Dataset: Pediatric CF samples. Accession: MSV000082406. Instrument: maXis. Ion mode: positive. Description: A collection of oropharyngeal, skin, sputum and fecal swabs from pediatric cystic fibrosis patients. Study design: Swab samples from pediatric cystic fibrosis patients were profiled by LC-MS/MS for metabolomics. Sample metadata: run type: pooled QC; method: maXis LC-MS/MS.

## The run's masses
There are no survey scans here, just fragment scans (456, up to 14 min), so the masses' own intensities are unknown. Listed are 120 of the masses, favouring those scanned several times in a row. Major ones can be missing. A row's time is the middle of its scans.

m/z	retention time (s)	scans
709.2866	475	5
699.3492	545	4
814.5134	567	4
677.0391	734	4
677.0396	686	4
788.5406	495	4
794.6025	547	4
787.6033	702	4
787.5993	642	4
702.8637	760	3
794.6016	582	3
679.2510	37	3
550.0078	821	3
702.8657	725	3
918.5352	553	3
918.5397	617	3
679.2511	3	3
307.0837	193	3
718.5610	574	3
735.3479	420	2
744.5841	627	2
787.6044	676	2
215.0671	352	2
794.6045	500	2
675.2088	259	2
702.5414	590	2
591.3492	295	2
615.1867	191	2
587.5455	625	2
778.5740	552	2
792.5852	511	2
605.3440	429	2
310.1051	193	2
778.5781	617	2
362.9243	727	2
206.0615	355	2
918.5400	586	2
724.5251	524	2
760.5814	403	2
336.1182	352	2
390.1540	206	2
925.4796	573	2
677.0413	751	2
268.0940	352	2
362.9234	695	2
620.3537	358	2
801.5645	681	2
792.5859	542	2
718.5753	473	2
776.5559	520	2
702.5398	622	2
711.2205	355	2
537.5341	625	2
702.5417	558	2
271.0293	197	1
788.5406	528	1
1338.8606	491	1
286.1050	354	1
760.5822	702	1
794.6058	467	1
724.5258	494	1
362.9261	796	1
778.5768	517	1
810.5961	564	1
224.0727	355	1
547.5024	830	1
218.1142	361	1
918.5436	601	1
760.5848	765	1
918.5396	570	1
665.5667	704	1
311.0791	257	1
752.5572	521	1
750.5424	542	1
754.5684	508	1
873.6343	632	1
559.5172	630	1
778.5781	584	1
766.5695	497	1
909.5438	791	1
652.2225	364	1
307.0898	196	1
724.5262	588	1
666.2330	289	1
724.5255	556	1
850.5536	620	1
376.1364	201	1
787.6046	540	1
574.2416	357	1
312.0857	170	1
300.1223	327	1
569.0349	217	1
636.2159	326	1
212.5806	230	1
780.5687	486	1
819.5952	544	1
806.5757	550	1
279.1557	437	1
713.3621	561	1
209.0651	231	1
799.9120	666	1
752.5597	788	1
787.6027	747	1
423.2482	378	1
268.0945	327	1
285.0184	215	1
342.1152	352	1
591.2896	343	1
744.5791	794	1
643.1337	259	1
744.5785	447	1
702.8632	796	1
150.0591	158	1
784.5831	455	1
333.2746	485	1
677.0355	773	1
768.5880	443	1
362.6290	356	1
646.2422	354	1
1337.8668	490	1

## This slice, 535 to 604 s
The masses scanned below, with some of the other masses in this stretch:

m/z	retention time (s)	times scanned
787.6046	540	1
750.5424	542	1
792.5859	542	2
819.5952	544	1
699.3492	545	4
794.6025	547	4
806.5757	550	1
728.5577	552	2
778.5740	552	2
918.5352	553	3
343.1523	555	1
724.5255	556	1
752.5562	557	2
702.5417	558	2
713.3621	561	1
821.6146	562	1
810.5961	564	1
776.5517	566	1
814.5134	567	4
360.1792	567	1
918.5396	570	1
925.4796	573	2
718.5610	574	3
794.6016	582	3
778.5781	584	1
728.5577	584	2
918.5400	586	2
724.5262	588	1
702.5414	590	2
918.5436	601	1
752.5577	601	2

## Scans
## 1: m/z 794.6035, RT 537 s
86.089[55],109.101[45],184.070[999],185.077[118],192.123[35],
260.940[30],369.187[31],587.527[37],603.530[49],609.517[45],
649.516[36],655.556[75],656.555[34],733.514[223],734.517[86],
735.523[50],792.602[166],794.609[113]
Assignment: Tentative composition C46H85NO7P+.

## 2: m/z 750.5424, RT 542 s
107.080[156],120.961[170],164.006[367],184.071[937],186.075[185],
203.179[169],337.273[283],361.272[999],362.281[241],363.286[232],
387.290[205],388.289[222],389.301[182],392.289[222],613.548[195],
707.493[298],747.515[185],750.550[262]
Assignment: Tentative composition C43H77NO7P+.

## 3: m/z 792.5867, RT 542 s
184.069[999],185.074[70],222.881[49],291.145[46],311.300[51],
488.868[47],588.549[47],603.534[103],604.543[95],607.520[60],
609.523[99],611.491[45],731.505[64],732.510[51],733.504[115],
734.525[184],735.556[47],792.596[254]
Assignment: Tentative composition C46H83NO7P+.

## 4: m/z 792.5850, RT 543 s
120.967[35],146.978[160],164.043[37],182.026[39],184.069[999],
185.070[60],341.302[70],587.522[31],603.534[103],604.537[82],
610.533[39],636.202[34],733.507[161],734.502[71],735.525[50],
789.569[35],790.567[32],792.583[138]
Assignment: Tentative composition C46H83NO7P+. This scan alone may not settle the call.

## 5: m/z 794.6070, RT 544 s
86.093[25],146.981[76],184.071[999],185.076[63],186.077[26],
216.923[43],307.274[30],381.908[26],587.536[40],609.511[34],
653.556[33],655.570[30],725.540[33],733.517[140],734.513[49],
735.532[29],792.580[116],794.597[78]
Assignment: Tentative composition C46H85NO7P+.

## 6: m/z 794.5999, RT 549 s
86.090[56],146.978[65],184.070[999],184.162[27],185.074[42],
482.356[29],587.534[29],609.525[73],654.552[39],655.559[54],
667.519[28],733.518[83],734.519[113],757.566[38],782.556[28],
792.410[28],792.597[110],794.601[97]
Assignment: Tentative composition C46H85NO7P+. This scan alone may not settle the call.

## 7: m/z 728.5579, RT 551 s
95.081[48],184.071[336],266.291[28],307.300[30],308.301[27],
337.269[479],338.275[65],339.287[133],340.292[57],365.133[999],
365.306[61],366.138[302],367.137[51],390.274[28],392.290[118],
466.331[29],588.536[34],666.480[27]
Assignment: Composition C41H79NO7P+; not identified further.

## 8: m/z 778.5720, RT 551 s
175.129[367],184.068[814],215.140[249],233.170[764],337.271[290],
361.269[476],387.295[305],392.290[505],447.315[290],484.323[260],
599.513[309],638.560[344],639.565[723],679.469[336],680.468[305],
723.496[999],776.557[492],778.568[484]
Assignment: Tentative composition C45H81NO7P+. This scan alone may not settle the call.

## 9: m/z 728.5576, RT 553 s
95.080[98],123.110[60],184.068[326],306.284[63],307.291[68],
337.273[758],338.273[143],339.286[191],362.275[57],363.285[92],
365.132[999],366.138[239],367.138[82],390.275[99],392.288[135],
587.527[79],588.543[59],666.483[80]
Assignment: Tentative composition C41H79NO7P+.

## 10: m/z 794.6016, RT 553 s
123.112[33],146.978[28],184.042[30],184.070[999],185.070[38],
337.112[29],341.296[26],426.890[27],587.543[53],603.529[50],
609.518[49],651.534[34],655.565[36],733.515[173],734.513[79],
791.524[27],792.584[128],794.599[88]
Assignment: Tentative composition C46H85NO7P+. This scan alone may not settle the call.

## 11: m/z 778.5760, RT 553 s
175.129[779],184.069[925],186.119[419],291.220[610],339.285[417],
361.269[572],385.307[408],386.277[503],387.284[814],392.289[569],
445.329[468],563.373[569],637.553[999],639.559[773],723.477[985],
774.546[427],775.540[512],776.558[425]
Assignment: Tentative composition C45H81NO7P+. This scan alone may not settle the call.

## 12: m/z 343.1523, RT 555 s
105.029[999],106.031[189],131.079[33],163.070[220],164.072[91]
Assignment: Composition C20H23O5+; not identified further. Some main peaks are unassigned, so the spectrum may be mixed.

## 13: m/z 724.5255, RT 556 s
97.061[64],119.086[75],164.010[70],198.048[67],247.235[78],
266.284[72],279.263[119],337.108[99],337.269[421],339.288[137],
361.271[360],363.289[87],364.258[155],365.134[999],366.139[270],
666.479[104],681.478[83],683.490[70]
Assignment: Tentative composition C39H76NNaO7P+. This ion alone may not settle the call.

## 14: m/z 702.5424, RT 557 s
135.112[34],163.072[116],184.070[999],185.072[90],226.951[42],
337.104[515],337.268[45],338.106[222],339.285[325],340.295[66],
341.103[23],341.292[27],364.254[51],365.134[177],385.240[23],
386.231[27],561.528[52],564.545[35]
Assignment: Tentative composition C39H77NO7P+. This scan alone may not settle the call.

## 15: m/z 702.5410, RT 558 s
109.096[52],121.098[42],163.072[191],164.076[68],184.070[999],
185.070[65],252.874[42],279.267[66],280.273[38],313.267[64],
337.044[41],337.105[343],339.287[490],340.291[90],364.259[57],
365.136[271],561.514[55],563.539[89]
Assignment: Tentative composition C39H77NO7P+.

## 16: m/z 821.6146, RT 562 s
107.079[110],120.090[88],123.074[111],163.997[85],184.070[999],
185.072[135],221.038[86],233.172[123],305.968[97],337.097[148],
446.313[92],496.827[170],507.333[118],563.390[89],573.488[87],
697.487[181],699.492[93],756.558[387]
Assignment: Tentative composition C47H86N2O7P+.

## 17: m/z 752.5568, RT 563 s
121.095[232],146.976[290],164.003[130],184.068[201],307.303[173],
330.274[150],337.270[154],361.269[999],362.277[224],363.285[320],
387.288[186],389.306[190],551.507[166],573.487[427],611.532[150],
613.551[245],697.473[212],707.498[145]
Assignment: Composition C43H79NO7P+; not identified further. Some main peaks are unassigned, so the spectrum may be mixed.

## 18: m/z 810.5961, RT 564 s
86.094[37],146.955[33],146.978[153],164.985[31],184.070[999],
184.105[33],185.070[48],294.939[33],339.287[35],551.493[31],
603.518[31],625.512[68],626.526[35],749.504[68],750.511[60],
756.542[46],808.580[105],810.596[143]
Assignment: Composition C46H85NO8P+; not identified further. This scan alone may not settle the call.

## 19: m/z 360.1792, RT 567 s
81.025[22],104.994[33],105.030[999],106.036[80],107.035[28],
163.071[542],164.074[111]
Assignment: Tentative composition C20H26NO5+. This ion alone may not settle the call. Some main peaks are unassigned, so the spectrum may be mixed.

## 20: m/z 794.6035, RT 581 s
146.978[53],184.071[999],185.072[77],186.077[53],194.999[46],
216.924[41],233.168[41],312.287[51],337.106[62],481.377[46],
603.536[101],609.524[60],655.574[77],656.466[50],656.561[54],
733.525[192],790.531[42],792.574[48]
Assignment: Composition C46H85NO7P+; not identified further.

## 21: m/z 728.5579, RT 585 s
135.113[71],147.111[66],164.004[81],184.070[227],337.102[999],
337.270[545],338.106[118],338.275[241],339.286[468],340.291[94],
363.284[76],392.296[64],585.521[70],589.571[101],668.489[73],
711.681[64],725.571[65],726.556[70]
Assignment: Composition C41H79NO7P+; not identified further. This scan alone may not settle the call.

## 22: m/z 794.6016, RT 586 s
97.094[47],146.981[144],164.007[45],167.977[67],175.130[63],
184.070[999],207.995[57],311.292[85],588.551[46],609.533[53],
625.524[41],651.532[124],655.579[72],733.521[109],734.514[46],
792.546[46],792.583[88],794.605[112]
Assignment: Tentative composition C46H85NO7P+.

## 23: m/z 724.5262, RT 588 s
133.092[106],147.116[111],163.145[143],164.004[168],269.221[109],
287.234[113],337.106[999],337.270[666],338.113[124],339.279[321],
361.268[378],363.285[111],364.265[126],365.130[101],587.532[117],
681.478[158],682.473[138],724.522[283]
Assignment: Tentative composition C39H76NNaO7P+. This ion alone may not settle the call.

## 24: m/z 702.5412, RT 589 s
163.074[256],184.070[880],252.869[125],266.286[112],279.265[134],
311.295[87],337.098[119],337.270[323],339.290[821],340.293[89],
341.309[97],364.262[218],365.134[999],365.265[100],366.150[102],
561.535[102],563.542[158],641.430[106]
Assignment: Tentative composition C39H77NO7P+. This scan alone may not settle the call.

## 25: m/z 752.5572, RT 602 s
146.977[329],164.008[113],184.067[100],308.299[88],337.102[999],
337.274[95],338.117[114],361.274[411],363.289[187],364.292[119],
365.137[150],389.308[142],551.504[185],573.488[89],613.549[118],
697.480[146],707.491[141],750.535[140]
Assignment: Tentative composition C43H79NO7P+.

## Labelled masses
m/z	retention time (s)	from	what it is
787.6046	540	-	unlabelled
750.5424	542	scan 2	tentatively C43H77NO7P+
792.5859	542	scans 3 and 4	tentatively C46H83NO7P+
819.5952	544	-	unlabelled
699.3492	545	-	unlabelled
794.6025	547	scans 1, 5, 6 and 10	tentatively C46H85NO7P+
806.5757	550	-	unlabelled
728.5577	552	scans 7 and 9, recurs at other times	probably C41H79NO7P+ (perhaps background, or a peak's tail)
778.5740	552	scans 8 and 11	tentatively C45H81NO7P+
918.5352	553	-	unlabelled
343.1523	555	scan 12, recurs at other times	probably C20H23O5+ (the spectrum may be mixed) (perhaps background, or a peak's tail)
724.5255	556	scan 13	tentatively C39H76NNaO7P+
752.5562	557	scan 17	probably C43H79NO7P+ (the spectrum may be mixed)
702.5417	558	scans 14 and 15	tentatively C39H77NO7P+
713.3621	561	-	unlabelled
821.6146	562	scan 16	tentatively C47H86N2O7P+
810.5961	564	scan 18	probably C46H85NO8P+
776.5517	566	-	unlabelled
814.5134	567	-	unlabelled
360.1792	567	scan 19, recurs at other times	tentatively C20H26NO5+ (the spectrum may be mixed) (perhaps background, or a peak's tail)
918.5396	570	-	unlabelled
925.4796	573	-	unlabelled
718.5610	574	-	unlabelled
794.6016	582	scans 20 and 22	probably C46H85NO7P+
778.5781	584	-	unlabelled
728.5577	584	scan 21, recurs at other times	probably C41H79NO7P+ (perhaps background, or a peak's tail)
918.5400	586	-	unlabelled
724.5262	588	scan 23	tentatively C39H76NNaO7P+
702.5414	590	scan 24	tentatively C39H77NO7P+
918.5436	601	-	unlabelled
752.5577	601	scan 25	tentatively C43H79NO7P+